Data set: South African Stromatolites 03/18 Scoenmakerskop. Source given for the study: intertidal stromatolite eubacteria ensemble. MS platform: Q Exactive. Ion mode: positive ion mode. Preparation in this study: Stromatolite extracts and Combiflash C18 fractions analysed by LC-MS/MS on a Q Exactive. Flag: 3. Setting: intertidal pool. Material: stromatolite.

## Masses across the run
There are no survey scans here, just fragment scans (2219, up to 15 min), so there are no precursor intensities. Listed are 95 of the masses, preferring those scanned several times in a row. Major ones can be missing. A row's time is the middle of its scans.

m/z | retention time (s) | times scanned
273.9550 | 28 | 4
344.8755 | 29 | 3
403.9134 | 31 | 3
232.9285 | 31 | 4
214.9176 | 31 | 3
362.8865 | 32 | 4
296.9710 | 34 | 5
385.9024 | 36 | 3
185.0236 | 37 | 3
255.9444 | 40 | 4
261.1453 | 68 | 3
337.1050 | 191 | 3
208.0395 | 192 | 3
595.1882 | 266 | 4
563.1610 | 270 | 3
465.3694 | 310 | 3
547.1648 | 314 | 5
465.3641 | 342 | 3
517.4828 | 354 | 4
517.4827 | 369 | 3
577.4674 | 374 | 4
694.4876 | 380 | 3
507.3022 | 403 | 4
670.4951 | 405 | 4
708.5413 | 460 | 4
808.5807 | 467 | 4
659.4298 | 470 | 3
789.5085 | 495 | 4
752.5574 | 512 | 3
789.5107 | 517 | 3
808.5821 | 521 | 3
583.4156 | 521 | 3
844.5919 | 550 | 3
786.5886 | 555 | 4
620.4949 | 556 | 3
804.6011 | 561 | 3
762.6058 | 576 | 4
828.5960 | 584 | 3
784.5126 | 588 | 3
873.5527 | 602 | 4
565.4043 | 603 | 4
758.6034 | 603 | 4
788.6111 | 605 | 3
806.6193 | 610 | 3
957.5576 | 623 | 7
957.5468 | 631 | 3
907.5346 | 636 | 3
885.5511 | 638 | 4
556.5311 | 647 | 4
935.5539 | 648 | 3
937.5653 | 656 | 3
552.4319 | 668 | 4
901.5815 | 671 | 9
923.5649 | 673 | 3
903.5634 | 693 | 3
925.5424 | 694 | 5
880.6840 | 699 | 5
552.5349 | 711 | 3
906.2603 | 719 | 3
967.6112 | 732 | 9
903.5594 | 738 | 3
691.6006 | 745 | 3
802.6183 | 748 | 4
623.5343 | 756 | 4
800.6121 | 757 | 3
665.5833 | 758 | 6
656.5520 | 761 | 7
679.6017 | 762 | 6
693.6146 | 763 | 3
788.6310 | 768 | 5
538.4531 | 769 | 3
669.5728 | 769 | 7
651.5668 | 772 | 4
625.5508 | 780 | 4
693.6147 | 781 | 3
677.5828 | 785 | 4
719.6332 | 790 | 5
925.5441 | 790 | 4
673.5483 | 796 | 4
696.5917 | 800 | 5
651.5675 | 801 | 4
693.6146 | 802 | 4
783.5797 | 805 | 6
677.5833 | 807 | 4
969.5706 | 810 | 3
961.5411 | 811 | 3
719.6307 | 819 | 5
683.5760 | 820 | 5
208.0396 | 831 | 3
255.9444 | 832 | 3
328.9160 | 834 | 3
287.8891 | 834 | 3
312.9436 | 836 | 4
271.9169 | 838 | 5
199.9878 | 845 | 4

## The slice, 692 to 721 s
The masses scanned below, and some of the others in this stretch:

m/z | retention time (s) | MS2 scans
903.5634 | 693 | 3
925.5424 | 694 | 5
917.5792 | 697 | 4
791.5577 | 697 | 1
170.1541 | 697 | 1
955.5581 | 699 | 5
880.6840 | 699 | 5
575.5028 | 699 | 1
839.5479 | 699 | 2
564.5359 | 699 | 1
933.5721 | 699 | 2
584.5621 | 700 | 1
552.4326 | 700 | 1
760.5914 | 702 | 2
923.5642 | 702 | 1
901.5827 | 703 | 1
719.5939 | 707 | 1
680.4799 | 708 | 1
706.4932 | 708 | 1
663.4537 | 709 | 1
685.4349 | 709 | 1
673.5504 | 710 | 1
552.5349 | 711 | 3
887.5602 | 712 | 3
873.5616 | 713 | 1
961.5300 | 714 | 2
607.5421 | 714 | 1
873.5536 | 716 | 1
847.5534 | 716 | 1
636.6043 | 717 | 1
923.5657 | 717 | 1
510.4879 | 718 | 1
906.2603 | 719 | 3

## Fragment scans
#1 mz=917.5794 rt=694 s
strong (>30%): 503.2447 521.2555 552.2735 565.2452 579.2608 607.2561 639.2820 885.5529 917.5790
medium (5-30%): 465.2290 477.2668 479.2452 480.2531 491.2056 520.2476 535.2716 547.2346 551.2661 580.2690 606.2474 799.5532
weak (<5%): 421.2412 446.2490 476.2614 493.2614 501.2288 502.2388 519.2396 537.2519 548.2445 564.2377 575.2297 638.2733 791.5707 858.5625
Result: Tentative composition C56H77N4O7+.
Structure candidates for C56H76N4O7 [M+H]+, most likely first:
C=Cc1c(C)c2cc3nc(c4c5nc(cc6[nH]c(cc1[nH]2)c(C)c6CC)C(C)=C5C(=O)OC4(OC)C(=O)OC)C(CCC(=O)OCC=C(C)CCCC(C)CCCC(C)CCCC(C)C)C3C (27%)
C=Cc1c2[nH]c(c1C)C=C1N=C(C(=C(O)C(=O)OC)C3=NC(=CC4=NC(=C2)C(C)=C4CC)C(C)=C3C(=O)OC)C(CCC(=O)OCC=C(C)CCCC(C)CCCC(C)CCCC(C)C)C1C (4%)
not listed (69%)
Peaks:
480.2531 C32H34NO3+
537.2519 C32H33N4O4+
547.2346 C33H31N4O4+
551.2661 C33H35N4O4+
565.2452 C33H33N4O5+
579.2608 C34H35N4O5+
580.2690 C36H38NO6+
606.2474 C37H36NO7+
607.2561 C35H35N4O6+
639.2820 C36H39N4O7+
885.5529 C55H73N4O6+
917.5790 precursor

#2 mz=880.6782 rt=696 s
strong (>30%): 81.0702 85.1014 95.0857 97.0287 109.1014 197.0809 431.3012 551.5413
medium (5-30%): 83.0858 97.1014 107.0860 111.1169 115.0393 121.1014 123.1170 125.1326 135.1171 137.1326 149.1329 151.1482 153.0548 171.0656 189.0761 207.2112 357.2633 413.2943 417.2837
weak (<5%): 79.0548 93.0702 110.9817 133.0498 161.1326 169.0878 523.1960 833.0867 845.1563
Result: Small ions: 153.0548 C8H9O3+, 151.1482 C11H19+, 149.1329 C11H17+, 137.1326 C10H17+, 135.1171 C10H15+, 125.1326 C9H17+, 123.1170 C9H15+, 121.1014 C9H13+, 115.0393 C5H7O3+, 111.1169 C8H15+, 109.1014 C8H13+, 107.0860 C8H11+, 97.1014 C7H13+, 97.0287 C5H5O2+, 95.0857 C7H11+, 85.1014 C6H13+, 83.0858 C6H11+, 81.0702 C6H9+. No confident formula. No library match.

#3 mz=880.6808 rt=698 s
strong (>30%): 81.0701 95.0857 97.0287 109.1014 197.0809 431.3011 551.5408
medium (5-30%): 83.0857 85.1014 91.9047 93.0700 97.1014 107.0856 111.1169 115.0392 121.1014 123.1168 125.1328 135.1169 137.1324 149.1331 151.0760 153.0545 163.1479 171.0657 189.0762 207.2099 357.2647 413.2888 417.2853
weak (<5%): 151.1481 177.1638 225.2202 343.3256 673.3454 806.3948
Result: Small ions: 163.1479 C12H19+, 151.0760 C9H11O2+, 149.1331 C11H17+, 137.1324 C10H17+, 135.1169 C10H15+, 125.1328 C9H17+, 123.1168 C9H15+, 121.1014 C9H13+, 115.0392 C5H7O3+, 111.1169 C8H15+, 109.1014 C8H13+, 107.0856 C8H11+, 97.1014 C7H13+, 97.0287 C5H5O2+, 95.0857 C7H11+, 93.0700 C7H9+, 85.1014 C6H13+, 83.0857 C6H11+, 81.0701 C6H9+. No confident formula. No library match.

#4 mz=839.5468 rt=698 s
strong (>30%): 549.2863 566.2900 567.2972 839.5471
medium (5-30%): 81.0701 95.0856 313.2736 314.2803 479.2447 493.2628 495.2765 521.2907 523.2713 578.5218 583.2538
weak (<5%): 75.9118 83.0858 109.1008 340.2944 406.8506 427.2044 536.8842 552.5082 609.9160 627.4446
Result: Small ions: 95.0856 C7H11+, 81.0701 C6H9+. No confident formula. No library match.

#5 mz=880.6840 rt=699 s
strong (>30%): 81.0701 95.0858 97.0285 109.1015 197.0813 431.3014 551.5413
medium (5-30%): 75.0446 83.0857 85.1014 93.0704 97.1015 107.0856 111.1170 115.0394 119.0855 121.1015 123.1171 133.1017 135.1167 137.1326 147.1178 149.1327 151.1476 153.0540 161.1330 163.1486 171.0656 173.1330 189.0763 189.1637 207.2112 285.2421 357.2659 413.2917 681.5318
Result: Small ions: 173.1330 C13H17+, 163.1486 C12H19+, 161.1330 C12H17+, 151.1476 C11H19+, 149.1327 C11H17+, 147.1178 C11H15+, 137.1326 C10H17+, 135.1167 C10H15+, 133.1017 C10H13+, 123.1171 C9H15+, 121.1015 C9H13+, 119.0855 C9H11+, 115.0394 C5H7O3+, 111.1170 C8H15+, 109.1015 C8H13+, 107.0856 C8H11+, 97.1015 C7H13+, 97.0285 C5H5O2+, 95.0858 C7H11+, 93.0704 C7H9+, 85.1014 C6H13+, 83.0857 C6H11+, 81.0701 C6H9+, 75.0446 C3H7O2+. No confident formula. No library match.

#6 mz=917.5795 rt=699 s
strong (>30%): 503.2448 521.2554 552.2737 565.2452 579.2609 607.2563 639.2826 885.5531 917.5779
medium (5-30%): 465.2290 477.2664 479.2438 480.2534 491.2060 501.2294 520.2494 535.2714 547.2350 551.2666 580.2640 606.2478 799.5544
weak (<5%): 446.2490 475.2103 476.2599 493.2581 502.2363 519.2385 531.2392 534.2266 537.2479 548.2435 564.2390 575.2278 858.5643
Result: Tentative composition C56H77N4O7+.
Structure candidates for C56H76N4O7 [M+H]+, most likely first:
C=Cc1c(C)c2cc3nc(c4c5nc(cc6[nH]c(cc1[nH]2)c(C)c6CC)C(C)=C5C(=O)OC4(OC)C(=O)OC)C(CCC(=O)OCC=C(C)CCCC(C)CCCC(C)CCCC(C)C)C3C (27%)
C=Cc1c2[nH]c(c1C)C=C1N=C(C(=C(O)C(=O)OC)C3=NC(=CC4=NC(=C2)C(C)=C4CC)C(C)=C3C(=O)OC)C(CCC(=O)OCC=C(C)CCCC(C)CCCC(C)CCCC(C)C)C1C (4%)
not listed (69%)
Peaks:
476.2599 C33H34NO2+
480.2534 C32H34NO3+
520.2494 C34H34NO4+
547.2350 C33H31N4O4+
551.2666 C33H35N4O4+
565.2452 C33H33N4O5+
579.2609 C34H35N4O5+
606.2478 C37H36NO7+
607.2563 C35H35N4O6+
639.2826 C36H39N4O7+
885.5531 C55H73N4O6+
917.5779 precursor

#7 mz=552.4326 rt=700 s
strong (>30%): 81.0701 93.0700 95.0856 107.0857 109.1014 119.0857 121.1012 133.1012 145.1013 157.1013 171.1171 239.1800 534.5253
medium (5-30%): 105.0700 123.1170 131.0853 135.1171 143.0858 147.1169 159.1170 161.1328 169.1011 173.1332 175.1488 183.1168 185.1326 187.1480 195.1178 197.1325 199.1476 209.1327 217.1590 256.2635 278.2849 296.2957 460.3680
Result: Small ions: 173.1332 C13H17+, 171.1171 C13H15+, 169.1011 C13H13+, 161.1328 C12H17+, 159.1170 C12H15+, 157.1013 C12H13+, 147.1169 C11H15+, 145.1013 C11H13+, 143.0858 C11H11+, 135.1171 C10H15+, 133.1012 C10H13+, 131.0853 C10H11+, 123.1170 C9H15+, 121.1012 C9H13+, 119.0857 C9H11+, 109.1014 C8H13+, 107.0857 C8H11+, 105.0700 C8H9+, 95.0856 C7H11+, 93.0700 C7H9+, 81.0701 C6H9+. No confident formula. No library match.

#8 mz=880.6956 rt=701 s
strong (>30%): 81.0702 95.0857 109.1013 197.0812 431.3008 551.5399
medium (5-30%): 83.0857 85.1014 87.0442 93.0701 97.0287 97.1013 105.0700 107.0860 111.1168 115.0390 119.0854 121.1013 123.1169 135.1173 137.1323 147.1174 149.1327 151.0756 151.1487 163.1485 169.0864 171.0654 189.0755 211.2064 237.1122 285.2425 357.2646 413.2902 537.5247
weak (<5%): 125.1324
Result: Tentative composition C53H95NNaO7+. This ion alone may not settle the call.
Peaks:
81.0702 C6H9+
83.0857 C6H11+
85.1014 C6H13+
87.0442 C4H7O2+
93.0701 C7H9+
95.0857 C7H11+
97.0287 C5H5O2+
97.1013 C7H13+
105.0700 C8H9+
107.0860 C8H11+
109.1013 C8H13+
111.1168 C8H15+
115.0390 C5H7O3+
119.0854 C9H11+
121.1013 C9H13+
123.1169 C9H15+
125.1324 C9H17+
135.1173 C10H15+
137.1323 C10H17+
147.1174 C11H15+
149.1327 C11H17+
151.0756 C9H11O2+
151.1487 C11H19+
163.1485 C12H19+
169.0864 C9H13O3+
171.0654 C8H11O4+
189.0755 C8H13O5+
197.0812 C10H13O4+
211.2064 C14H27O+
237.1122 C13H17O4+
285.2425 C17H33O3+
357.2646 C20H37O5+
413.2902 C23H41O6+
537.5247 C35H69O3+
551.5399 C36H71O3+

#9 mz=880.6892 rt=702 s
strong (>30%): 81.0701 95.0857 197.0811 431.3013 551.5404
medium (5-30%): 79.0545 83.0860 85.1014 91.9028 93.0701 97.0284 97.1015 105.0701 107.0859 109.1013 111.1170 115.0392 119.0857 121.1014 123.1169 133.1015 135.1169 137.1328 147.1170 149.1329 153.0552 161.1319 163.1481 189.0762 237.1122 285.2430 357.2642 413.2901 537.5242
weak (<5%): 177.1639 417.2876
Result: Small ions: 163.1481 C12H19+, 161.1319 C12H17+, 153.0552 C8H9O3+, 149.1329 C11H17+, 147.1170 C11H15+, 137.1328 C10H17+, 135.1169 C10H15+, 133.1015 C10H13+, 123.1169 C9H15+, 121.1014 C9H13+, 119.0857 C9H11+, 115.0392 C5H7O3+, 111.1170 C8H15+, 109.1013 C8H13+, 107.0859 C8H11+, 105.0701 C8H9+, 97.1015 C7H13+, 95.0857 C7H11+, 93.0701 C7H9+, 85.1014 C6H13+, 83.0860 C6H11+, 81.0701 C6H9+, 79.0545 C6H7+. No confident formula. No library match.

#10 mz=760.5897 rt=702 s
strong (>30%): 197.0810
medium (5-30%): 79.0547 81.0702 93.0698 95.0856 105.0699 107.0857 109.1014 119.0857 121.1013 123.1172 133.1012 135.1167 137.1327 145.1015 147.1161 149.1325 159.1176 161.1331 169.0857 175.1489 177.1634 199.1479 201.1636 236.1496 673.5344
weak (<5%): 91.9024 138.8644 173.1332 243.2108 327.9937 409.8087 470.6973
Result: Small ions: 161.1331 C12H17+, 159.1176 C12H15+, 149.1325 C11H17+, 145.1015 C11H13+, 137.1327 C10H17+, 135.1167 C10H15+, 133.1012 C10H13+, 123.1172 C9H15+, 121.1013 C9H13+, 119.0857 C9H11+, 109.1014 C8H13+, 107.0857 C8H11+, 105.0699 C8H9+, 95.0856 C7H11+, 93.0698 C7H9+, 81.0702 C6H9+, 79.0547 C6H7+. No confident formula. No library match.

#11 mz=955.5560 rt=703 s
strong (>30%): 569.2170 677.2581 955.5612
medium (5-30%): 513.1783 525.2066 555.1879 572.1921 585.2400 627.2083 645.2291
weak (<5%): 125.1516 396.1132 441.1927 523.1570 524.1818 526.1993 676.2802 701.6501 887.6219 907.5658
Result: Tentative composition C56H76N4NaO8+. This ion alone may not settle the call.
Peaks:
585.2400 C37H33N2O5+
627.2083 C36H32N2NaO7+
955.5612 precursor

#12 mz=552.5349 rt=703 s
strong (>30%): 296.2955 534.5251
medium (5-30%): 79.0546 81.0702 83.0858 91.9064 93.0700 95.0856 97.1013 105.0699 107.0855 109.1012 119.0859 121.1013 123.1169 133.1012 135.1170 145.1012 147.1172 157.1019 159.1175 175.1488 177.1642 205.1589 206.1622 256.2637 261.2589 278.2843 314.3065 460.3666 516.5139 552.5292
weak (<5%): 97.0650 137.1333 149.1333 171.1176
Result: Ion C35H70NO3+, likely [M+H]+ of C35H69NO3; structure open.
Peaks:
79.0546 C6H7+
81.0702 C6H9+
83.0858 C6H11+
93.0700 C7H9+
95.0856 C7H11+
97.0650 C6H9O+
97.1013 C7H13+
105.0699 C8H9+
107.0855 C8H11+
109.1012 C8H13+
119.0859 C9H11+
121.1013 C9H13+
123.1169 C9H15+
133.1012 C10H13+
135.1170 C10H15+
137.1333 C10H17+
145.1012 C11H13+
147.1172 C11H15+
149.1333 C11H17+
157.1019 C12H13+
159.1175 C12H15+
171.1176 C13H15+
175.1488 C13H19+
177.1642 C13H21+
205.1589 C14H21O+
256.2637 C16H34NO+
261.2589 C19H33+
278.2843 C19H36N+
296.2955 C19H38NO+
314.3065 C19H40NO2+
516.5139 C35H66NO+
534.5251 C35H68NO2+
552.5292 precursor

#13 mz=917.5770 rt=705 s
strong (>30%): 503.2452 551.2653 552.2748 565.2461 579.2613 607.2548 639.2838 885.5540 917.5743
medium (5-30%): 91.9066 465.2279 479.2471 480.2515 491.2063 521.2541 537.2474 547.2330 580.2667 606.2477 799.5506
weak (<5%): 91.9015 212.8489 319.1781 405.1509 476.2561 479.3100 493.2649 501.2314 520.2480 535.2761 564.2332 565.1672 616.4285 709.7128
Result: Tentative composition C56H77N4O7+.
Structure candidates for C56H76N4O7 [M+H]+, most likely first:
C=Cc1c(C)c2cc3nc(c4c5nc(cc6[nH]c(cc1[nH]2)c(C)c6CC)C(C)=C5C(=O)OC4(OC)C(=O)OC)C(CCC(=O)OCC=C(C)CCCC(C)CCCC(C)CCCC(C)C)C3C (27%)
C=Cc1c2[nH]c(c1C)C=C1N=C(C(=C(O)C(=O)OC)C3=NC(=CC4=NC(=C2)C(C)=C4CC)C(C)=C3C(=O)OC)C(CCC(=O)OCC=C(C)CCCC(C)CCCC(C)CCCC(C)C)C1C (4%)
not listed (69%)
Peaks:
520.2480 C34H34NO4+
547.2330 C33H31N4O4+
551.2653 C33H35N4O4+
552.2748 C35H38NO5+
565.2461 C33H33N4O5+
579.2613 C34H35N4O5+
606.2477 C37H36NO7+
607.2548 C35H35N4O6+
639.2838 C36H39N4O7+
885.5540 C55H73N4O6+
917.5743 precursor

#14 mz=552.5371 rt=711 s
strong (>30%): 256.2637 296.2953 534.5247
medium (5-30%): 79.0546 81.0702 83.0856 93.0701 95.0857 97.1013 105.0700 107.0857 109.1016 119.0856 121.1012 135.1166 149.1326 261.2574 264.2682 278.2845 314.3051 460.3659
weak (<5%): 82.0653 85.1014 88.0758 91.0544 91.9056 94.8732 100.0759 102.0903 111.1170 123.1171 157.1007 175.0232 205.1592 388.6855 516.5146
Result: Ion C35H70NO3+, likely [M+H]+ of C35H69NO3; structure open. Likely class: Sphingolipids.
Peaks:
79.0546 C6H7+
81.0702 C6H9+
82.0653 C5H8N+
83.0856 C6H11+
85.1014 C6H13+
88.0758 C4H10NO+
93.0701 C7H9+
95.0857 C7H11+
97.1013 C7H13+
100.0759 C5H10NO+
105.0700 C8H9+
107.0857 C8H11+
109.1016 C8H13+
111.1170 C8H15+
119.0856 C9H11+
121.1012 C9H13+
123.1171 C9H15+
135.1166 C10H15+
149.1326 C11H17+
205.1592 C14H21O+
256.2637 C16H34NO+
261.2574 C19H33+
264.2682 C18H34N+
278.2845 C19H36N+
296.2953 C19H38NO+
314.3051 C19H40NO2+
516.5146 C35H66NO+
534.5247 C35H68NO2+

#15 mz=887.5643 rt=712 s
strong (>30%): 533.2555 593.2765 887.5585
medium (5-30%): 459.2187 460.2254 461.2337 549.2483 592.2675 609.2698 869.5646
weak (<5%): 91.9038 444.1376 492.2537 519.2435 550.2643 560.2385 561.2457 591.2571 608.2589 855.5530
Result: Tentative composition C55H75N4O6+.
Peaks:
533.2555 C33H33N4O3+
549.2483 C33H33N4O4+
592.2675 C37H38NO6+
593.2765 C35H37N4O5+
609.2698 C35H37N4O6+
887.5585 precursor

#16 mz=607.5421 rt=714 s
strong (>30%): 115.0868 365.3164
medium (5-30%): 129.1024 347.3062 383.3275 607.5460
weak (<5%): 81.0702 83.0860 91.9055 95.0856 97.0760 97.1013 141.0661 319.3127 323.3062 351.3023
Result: Ion C37H71N2O4+, likely [M+H-H2O]+ of C37H72N2O5; structure open.
Structure candidates for C37H72N2O5 [M+H-H2O]+, most likely first:
Ornithine-containing lipid, CC(C)CCCCCCCCCCCC(=O)OC(CCCCCCCCCCCC(C)C)CC(=O)NC(CCCN)C(=O)O (13%)
not listed (87%)
Peaks:
115.0868 C5H11N2O+
129.1024 C6H13N2O+
141.0661 C6H9N2O2+
347.3062 C22H39N2O+
365.3164 C22H41N2O2+
383.3275 C22H43N2O3+
607.5460 precursor

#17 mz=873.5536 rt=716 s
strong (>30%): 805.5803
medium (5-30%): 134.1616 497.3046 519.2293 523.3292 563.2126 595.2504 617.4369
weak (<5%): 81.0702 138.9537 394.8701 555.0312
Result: Tentative composition C54H73N4O6+. A better scan would help confirm this.

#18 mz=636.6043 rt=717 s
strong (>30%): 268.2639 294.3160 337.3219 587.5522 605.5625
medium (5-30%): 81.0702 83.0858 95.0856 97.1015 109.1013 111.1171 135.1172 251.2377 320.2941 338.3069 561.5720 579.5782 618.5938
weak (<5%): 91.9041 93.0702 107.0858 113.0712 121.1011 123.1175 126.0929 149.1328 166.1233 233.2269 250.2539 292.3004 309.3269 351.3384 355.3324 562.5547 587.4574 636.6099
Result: Losses from the precursor: H2O to 618.5938, CH5N to 605.5625. Candidate ion formulas, none certain: C39H78N3O3+ 0.87. If right, neutral C39H77N3O3, [M+H]+. Assuming C39H78N3O3+: fragments: 618.5938 C39H76N3O2+, 605.5625 C38H73N2O3+, 587.5522 C38H71N2O2+, 561.5720 C37H73N2O+, 355.3324 C21H43N2O2+, 338.3069 C21H40NO2+, 337.3219 C21H41N2O+, 320.2941 C21H38NO+, 294.3160 C20H40N+, 292.3004 C20H38N+, 268.2639 C17H34NO+, 251.2377 C17H31O+, 250.2539 C17H32N+, 149.1328 C11H17+, 135.1172 C10H15+, 113.0712 C5H9N2O+, 111.1171 C8H15+, 109.1013 C8H13+, 97.1015 C7H13+, 95.0856 C7H11+, 83.0858 C6H11+, 81.0702 C6H9+. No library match.

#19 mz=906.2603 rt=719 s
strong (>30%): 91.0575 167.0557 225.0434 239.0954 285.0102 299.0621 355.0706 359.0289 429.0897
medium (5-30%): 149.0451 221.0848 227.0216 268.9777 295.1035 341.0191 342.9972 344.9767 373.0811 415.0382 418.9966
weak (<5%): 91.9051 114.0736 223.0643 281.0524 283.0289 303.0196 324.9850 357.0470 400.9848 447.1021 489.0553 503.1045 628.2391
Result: Reads as siloxane background ion.

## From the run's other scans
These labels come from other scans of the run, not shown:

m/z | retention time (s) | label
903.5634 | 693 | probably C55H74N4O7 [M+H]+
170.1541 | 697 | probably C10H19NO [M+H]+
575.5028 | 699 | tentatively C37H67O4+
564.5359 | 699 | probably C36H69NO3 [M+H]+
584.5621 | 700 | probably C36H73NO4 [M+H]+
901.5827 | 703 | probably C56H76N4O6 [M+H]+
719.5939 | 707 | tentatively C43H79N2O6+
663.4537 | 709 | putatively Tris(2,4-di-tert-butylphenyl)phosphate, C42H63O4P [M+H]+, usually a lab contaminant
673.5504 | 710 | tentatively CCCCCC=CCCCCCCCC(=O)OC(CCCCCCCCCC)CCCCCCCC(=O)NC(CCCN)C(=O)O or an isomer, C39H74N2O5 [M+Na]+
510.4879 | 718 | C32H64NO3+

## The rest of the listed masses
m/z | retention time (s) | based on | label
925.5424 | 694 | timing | probably [M+Na]+ of the molecule that gives 903.5634 (C55H74N4O7)
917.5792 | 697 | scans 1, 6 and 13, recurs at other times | tentatively C56H77N4O7+ (perhaps background, or a peak's tail)
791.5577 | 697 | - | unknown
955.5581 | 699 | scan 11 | tentatively C56H76N4NaO8+
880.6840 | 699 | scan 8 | tentatively C53H95NNaO7+
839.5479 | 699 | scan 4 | unknown
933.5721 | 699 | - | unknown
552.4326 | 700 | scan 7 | unknown
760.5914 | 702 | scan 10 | unknown
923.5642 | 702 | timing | probably [M+Na]+ of the molecule that gives 901.5827 (C56H76N4O6)
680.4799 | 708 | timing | probably [M+NH4]+ of the molecule that gives 663.4537 (putatively Tris(2,4-di-tert-butylphenyl)phosphate), usually a lab contaminant
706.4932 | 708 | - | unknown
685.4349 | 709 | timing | probably [M+Na]+ of the molecule that gives 663.4537 (putatively Tris(2,4-di-tert-butylphenyl)phosphate), usually a lab contaminant
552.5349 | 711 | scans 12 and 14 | probably C35H69NO3 [M+H]+
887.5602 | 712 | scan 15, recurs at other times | tentatively C55H75N4O6+ (perhaps background, or a peak's tail)
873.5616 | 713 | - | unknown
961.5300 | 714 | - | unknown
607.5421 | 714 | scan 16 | probably C37H72N2O5 [M+H-H2O]+
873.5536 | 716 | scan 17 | tentatively C54H73N4O6+
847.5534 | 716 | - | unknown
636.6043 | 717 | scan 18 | unknown
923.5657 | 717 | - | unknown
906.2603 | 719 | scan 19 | probably a siloxane background ion

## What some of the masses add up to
- At 693 s, 2 masses probably come from one molecule, C55H74N4O7: 903.5634 [M+H]+ and 925.5424 [M+Na]+.
- At 703 s, 2 masses probably come from one molecule, C56H76N4O6: 901.5827 [M+H]+ and 923.5642 [M+Na]+.
- At 709 s, 3 masses probably come from one molecule, putatively Tris(2,4-di-tert-butylphenyl)phosphate (C42H63O4P), usually a lab contaminant: 663.4537 [M+H]+, 685.4349 [M+Na]+ and 680.4799 [M+NH4]+.